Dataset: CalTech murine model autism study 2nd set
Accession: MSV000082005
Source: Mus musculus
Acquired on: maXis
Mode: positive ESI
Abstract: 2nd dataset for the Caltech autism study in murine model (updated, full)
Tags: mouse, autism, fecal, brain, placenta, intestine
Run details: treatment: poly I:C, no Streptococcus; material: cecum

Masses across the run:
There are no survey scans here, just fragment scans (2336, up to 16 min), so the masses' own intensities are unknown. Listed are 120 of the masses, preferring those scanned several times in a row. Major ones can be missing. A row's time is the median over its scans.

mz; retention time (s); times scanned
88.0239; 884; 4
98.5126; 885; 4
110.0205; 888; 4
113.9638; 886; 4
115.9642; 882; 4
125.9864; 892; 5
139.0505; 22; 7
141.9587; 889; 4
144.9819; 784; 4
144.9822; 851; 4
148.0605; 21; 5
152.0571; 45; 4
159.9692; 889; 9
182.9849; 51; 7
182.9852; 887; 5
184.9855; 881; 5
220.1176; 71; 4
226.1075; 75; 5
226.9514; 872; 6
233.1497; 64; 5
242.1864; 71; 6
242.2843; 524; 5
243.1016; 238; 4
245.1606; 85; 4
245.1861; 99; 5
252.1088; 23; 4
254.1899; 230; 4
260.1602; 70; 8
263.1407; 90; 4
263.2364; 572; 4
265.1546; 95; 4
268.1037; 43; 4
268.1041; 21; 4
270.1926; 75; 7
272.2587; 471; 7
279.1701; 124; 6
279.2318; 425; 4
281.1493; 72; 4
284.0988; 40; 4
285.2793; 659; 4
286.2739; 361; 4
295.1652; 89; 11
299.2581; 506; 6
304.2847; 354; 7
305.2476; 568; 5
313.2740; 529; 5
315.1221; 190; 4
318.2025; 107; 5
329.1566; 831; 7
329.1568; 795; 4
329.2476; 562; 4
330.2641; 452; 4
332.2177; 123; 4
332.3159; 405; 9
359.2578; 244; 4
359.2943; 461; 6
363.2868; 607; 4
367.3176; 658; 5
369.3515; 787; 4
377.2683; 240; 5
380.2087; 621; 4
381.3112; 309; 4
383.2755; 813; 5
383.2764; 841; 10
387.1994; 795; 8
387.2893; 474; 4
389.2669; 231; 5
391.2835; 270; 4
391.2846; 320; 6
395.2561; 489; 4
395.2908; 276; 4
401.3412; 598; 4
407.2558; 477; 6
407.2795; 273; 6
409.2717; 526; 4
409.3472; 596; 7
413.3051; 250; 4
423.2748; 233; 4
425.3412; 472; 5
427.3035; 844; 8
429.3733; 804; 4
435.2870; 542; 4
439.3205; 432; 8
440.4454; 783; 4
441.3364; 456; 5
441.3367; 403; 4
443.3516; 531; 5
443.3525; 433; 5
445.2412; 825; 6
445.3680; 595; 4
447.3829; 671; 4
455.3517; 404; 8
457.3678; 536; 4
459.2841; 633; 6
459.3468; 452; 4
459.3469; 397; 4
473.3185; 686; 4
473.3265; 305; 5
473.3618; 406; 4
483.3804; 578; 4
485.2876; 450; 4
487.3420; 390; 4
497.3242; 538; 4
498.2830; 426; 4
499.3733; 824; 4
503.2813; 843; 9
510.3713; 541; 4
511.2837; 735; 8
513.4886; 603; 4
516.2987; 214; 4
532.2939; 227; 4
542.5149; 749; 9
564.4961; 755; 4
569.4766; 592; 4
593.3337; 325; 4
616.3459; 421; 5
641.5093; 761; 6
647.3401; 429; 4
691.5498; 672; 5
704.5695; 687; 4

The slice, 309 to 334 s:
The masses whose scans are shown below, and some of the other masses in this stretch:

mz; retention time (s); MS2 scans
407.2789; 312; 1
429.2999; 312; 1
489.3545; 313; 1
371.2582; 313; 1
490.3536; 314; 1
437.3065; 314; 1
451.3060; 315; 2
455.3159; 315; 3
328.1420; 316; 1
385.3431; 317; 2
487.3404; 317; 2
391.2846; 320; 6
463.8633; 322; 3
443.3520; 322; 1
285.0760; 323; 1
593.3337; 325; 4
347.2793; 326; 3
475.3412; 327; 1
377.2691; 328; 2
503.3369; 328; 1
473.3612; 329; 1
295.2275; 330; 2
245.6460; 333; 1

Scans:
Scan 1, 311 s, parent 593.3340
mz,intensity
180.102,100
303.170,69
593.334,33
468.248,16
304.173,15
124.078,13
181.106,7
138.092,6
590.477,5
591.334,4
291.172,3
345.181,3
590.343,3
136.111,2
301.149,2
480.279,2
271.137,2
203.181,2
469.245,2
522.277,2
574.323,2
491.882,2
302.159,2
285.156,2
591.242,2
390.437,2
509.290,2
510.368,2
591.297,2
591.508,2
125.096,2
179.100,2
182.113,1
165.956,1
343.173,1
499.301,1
Likely formula C33H44N4O6 ([M+H]+, ion C33H45N4O6+). Confidence 0.95. Likely class: Tetrapyrroles and derivatives.
Annotated peaks:
- m/z 138.092 C8H12NO+
- m/z 180.102 C10H14NO2+
- m/z 303.170 C17H23N2O3+
- m/z 468.248 C26H34N3O5+
- m/z 593.334 precursor
Possible structures for C33H44N4O6 [M+H]+ (probability):
- Urobilinogen, CCC1=C(C)C(Cc2[nH]c(Cc3[nH]c(CC4NC(=O)C(C)=C4CC)c(C)c3CCC(=O)O)c(CCC(=O)O)c2C)NC1=O (0.47)
- CCC1=C(C)C(Cc2[nH]c(Cc3[nH]c(CC4NC(=O)C(CC)=C4C)c(C)c3CCC(=O)O)c(CCC(=O)O)c2C)NC1=O (0.14)
- not listed (0.39)

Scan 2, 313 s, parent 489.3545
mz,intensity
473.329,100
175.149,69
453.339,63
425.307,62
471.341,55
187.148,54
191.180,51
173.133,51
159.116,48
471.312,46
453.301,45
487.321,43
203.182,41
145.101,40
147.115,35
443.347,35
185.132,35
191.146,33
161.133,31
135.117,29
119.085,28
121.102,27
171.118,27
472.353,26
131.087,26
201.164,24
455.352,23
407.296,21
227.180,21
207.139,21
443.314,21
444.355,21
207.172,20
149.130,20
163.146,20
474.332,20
Tentative composition C30H49O5+. This scan alone may not settle the call.

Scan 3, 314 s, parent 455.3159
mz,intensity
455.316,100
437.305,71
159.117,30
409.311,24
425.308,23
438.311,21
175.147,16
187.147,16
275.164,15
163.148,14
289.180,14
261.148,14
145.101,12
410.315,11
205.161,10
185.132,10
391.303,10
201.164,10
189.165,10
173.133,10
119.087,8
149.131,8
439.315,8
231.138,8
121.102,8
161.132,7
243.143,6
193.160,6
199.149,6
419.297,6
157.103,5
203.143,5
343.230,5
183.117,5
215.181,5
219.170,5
Composition C29H43O4+; not identified further. Confidence 1.00.
Annotated peaks:
- m/z 121.102 C9H13+
- m/z 145.101 C11H13+
- m/z 159.117 C12H15+
- m/z 161.132 C12H17+
- m/z 163.148 C12H19+
- m/z 173.133 C13H17+
- m/z 175.147 C13H19+
- m/z 183.117 C14H15+
- m/z 185.132 C14H17+
- m/z 187.147 C14H19+
- m/z 199.149 C15H19+
- m/z 201.164 C15H21+
- m/z 203.143 C14H19O+
- m/z 231.138 C15H19O2+
- m/z 261.148 C16H21O3+
- m/z 275.164 C17H23O3+
- m/z 289.180 C18H25O3+
- m/z 409.311 C28H41O2+ (CH2O2 lost)
- m/z 437.305 C29H41O3+ (H2O lost)
- m/z 455.316 precursor

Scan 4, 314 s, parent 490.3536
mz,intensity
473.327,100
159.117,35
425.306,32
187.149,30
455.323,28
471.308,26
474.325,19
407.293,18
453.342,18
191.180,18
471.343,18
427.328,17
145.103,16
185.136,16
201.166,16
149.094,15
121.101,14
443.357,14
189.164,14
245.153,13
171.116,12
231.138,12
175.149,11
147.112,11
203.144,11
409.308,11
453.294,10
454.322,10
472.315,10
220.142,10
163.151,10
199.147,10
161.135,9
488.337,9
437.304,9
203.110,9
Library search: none. No formula scored well. Neutral losses: NH3 to 473.327. Small ions: 171.116 C13H15+, 159.117 C12H15+, 121.101 C9H13+.

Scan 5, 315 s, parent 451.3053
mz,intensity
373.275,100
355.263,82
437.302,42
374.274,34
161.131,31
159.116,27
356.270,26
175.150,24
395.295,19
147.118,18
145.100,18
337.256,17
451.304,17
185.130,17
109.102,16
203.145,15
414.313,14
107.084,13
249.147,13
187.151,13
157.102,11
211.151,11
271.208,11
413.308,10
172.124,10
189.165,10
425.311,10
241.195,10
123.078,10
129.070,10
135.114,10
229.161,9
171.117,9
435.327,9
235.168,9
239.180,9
Likely formula C26H42O6 ([M+H]+, ion C26H43O6+).

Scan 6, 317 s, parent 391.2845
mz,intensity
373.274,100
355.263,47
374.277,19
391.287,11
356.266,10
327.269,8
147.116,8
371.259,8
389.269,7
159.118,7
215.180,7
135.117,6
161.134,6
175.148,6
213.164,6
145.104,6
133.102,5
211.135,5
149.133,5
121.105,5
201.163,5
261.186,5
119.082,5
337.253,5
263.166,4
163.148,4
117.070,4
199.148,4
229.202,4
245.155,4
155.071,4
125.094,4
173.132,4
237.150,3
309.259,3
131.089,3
Composition C24H39O4+; not identified further. Confidence 1.00. Likely class: Steroids and steroid derivatives.
Annotated peaks:
- m/z 117.070 C9H9+
- m/z 133.102 C10H13+
- m/z 135.117 C10H15+
- m/z 147.116 C11H15+
- m/z 149.133 C11H17+
- m/z 163.148 C12H19+
- m/z 175.148 C13H19+
- m/z 201.163 C15H21+
- m/z 213.164 C16H21+
- m/z 215.180 C16H23+
- m/z 261.186 C17H25O2+
- m/z 327.269 C23H35O+ (CH2O2 + H2O lost)
- m/z 337.253 C24H33O+ (3 H2O lost)
- m/z 355.263 C24H35O2+ (2 H2O lost)
- m/z 373.274 C24H37O3+ (H2O lost)
- m/z 391.287 precursor

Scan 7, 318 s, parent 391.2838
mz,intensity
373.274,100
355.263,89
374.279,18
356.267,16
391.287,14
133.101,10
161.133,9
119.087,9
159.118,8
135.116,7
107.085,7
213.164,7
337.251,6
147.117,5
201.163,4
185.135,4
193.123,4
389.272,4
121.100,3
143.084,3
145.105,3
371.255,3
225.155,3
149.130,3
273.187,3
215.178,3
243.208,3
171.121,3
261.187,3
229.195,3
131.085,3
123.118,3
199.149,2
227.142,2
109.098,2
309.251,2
Composition C24H39O4+; not identified further. Confidence 1.00. Likely class: Steroids and steroid derivatives.
Annotated peaks:
- m/z 107.085 C8H11+
- m/z 133.101 C10H13+
- m/z 135.116 C10H15+
- m/z 147.117 C11H15+
- m/z 161.133 C12H17+
- m/z 213.164 C16H21+
- m/z 355.263 C24H35O2+ (2 H2O lost)
- m/z 373.274 C24H37O3+ (H2O lost)
- m/z 391.287 precursor

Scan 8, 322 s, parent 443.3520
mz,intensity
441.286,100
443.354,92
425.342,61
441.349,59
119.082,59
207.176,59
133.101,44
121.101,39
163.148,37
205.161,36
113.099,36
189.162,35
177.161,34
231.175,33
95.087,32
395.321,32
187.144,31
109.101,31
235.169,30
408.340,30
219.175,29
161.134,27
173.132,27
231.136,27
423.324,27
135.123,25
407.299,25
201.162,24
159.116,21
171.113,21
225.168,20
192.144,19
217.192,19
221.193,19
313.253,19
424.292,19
Composition C29H47O3+; not identified further.

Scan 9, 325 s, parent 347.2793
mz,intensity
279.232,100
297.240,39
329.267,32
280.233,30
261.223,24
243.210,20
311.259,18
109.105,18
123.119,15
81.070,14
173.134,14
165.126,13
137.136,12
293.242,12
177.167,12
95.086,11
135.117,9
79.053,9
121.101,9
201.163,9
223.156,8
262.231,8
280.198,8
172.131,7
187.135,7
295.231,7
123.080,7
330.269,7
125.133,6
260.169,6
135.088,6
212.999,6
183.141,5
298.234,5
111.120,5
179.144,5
Tentative composition C19H39O5+.

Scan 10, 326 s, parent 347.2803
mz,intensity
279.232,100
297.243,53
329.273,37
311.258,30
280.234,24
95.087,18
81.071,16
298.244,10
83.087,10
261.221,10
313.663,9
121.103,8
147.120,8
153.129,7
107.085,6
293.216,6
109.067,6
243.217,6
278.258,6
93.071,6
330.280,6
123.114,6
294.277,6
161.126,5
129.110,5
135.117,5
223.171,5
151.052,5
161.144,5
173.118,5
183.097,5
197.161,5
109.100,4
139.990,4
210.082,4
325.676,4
Tentative composition C19H39O5+. Confidence 0.73. Likely class: Fatty Acyls.
Annotated peaks:
- m/z 81.071 C6H9+
- m/z 135.117 C10H15+
- m/z 173.118 C9H17O3+
- m/z 261.221 C18H29O+
- m/z 279.232 C18H31O2+
- m/z 297.243 C18H33O3+
- m/z 311.258 C19H35O3+ (2 H2O lost)

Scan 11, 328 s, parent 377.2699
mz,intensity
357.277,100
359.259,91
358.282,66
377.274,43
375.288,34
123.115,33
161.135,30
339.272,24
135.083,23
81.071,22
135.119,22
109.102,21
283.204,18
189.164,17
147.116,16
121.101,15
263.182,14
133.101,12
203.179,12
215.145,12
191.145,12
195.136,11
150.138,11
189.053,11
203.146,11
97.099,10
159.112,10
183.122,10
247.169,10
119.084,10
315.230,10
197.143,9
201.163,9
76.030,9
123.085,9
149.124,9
Composition C23H37O4+; not identified further. This scan alone may not settle the call. Some main peaks are unassigned, so the spectrum may be mixed.

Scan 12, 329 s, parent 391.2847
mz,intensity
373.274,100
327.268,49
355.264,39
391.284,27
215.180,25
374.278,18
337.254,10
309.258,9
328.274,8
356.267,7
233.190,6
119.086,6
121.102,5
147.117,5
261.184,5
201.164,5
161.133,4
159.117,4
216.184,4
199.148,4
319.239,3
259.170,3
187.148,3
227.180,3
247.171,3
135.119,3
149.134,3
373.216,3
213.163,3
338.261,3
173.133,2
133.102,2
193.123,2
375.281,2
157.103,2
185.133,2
C24H38O4, [M+H]+: 12-Ketolithocholic acid or an isomer (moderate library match). CC(CCC(=O)O)C1CCC2C3CCC4CC(O)CCC4(C)C3CC(=O)C12C. (Steroids and steroid derivatives).
Annotated peaks:
- m/z 119.086 C9H11+
- m/z 121.102 C9H13+
- m/z 133.102 C10H13+
- m/z 147.117 C11H15+
- m/z 159.117 C12H15+
- m/z 161.133 C12H17+
- m/z 173.133 C13H17+
- m/z 185.133 C14H17+
- m/z 187.148 C14H19+
- m/z 199.148 C15H19+
- m/z 201.164 C15H21+
- m/z 213.163 C16H21+
- m/z 215.180 C16H23+
- m/z 227.180 C17H23+
- m/z 259.170 C17H23O2+
- m/z 261.184 C17H25O2+
- m/z 309.258 C23H33+
- m/z 327.268 C23H35O+ (CH2O2 + H2O lost)
- m/z 337.254 C24H33O+ (3 H2O lost)
- m/z 355.264 C24H35O2+ (2 H2O lost)
- m/z 373.274 C24H37O3+ (H2O lost)
- m/z 391.284 precursor

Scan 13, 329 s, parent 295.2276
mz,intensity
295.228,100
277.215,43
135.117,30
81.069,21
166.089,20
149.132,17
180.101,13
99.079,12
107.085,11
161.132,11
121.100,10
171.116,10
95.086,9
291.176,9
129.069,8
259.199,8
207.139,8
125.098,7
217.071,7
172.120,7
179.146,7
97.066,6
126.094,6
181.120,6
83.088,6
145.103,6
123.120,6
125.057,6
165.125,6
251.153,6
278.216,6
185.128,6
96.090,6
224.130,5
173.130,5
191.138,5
Composition C18H31O3+; not identified further.

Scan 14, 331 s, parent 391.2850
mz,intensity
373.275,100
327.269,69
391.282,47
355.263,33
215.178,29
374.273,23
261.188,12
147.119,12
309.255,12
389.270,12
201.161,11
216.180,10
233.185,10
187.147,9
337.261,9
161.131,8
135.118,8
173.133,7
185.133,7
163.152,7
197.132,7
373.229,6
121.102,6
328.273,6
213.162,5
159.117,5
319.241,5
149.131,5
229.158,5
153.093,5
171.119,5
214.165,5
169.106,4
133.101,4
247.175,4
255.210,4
Tentatively 12-Ketolithocholic acid, CC(CCC(=O)O)C1CCC2C3CCC4CC(O)CCC4(C)C3CC(=O)C12C (C24H38O4, [M+H]+). Confidence 0.55. Likely class: Steroids and steroid derivatives. This scan alone may not settle the call.
Annotated peaks:
- m/z 121.102 C9H13+
- m/z 133.101 C10H13+
- m/z 159.117 C12H15+
- m/z 173.133 C13H17+
- m/z 185.133 C14H17+
- m/z 197.132 C15H17+
- m/z 229.158 C16H21O+
- m/z 327.269 C23H35O+ (CH2O2 + H2O lost)
- m/z 355.263 C24H35O2+ (2 H2O lost)
- m/z 373.275 C24H37O3+ (H2O lost)
- m/z 391.282 precursor
Possible structures for C24H38O4 [M+H]+ (probability):
- 12-Ketolithocholic acid, CC(CCC(=O)O)C1CCC2C3CCC4CC(O)CCC4(C)C3CC(=O)C12C (0.55)
- CC(CCC(=O)O)C1CCC2C3CCC4CCCCC4(C)C3C(=O)C(O)C12C (0.06)
- 3beta-Hydroxy-11-oxo-5beta-cholan-24-oic Acid, CC(CCC(=O)O)C1CCC2C3CCC4CC(O)CCC4(C)C3C(=O)CC12C (0.04)
- 3a,7k-chenodeoxy-cholic-acid, CC(CCC(=O)O)C1CCC2C3C(=O)CC4CC(O)CCC4(C)C3CCC12C (0.03)
- 7beta-Hydroxy-12-oxo-5beta-cholan-24-oic Acid, CC(CCC(=O)O)C1CCC2C3C(O)CC4CCCCC4(C)C3CC(=O)C12C (0.03)
- not listed (0.29)

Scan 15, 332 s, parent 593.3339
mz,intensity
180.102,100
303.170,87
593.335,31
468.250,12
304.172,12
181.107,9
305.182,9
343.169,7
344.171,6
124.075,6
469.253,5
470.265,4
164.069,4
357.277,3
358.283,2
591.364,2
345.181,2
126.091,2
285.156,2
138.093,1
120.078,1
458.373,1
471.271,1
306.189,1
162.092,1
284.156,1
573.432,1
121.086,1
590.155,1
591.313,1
Tentatively Urobilinogen, CCC1=C(C)C(Cc2[nH]c(Cc3[nH]c(CC4NC(=O)C(C)=C4CC)c(C)c3CCC(=O)O)c(CCC(=O)O)c2C)NC1=O (C33H44N4O6, [M+H]+). Confidence 0.64. Likely class: Tetrapyrroles and derivatives.
Annotated peaks:
- m/z 124.075 C7H10NO+
- m/z 180.102 C10H14NO2+
- m/z 303.170 C17H23N2O3+
- m/z 305.182 C12H25N4O5+
- m/z 343.169 C24H23O2+
- m/z 468.250 C26H34N3O5+
- m/z 470.265 C26H36N3O5+
- m/z 593.335 precursor
Possible structures for C33H44N4O6 [M+H]+ (probability):
- Urobilinogen, CCC1=C(C)C(Cc2[nH]c(Cc3[nH]c(CC4NC(=O)C(C)=C4CC)c(C)c3CCC(=O)O)c(CCC(=O)O)c2C)NC1=O (0.64)
- CCC1=C(C)C(Cc2[nH]c(Cc3[nH]c(CC4NC(=O)C(CC)=C4C)c(C)c3CCC(=O)O)c(CCC(=O)O)c2C)NC1=O (0.06)
- not listed (0.30)

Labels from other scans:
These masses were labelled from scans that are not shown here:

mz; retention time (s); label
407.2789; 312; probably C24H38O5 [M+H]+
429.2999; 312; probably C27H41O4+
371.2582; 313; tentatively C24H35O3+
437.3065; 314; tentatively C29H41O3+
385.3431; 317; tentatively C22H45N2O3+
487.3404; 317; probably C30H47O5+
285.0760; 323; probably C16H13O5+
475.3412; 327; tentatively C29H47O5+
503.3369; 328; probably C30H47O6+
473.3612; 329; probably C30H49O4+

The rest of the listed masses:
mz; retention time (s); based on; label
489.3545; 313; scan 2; tentatively C30H49O5+
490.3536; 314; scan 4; unassigned
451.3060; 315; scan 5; probably C26H42O6 [M+H]+
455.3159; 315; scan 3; C29H43O4+
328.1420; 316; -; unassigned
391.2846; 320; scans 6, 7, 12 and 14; tentatively 12-Ketolithocholic acid or an isomer, C24H38O4 [M+H]+
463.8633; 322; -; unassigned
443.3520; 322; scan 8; probably C29H47O3+
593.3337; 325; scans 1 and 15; tentatively Urobilinogen, C33H44N4O6 [M+H]+
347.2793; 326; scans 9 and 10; tentatively C19H39O5+
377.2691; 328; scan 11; probably C23H37O4+ (the spectrum may be mixed)
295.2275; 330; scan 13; probably C18H31O3+
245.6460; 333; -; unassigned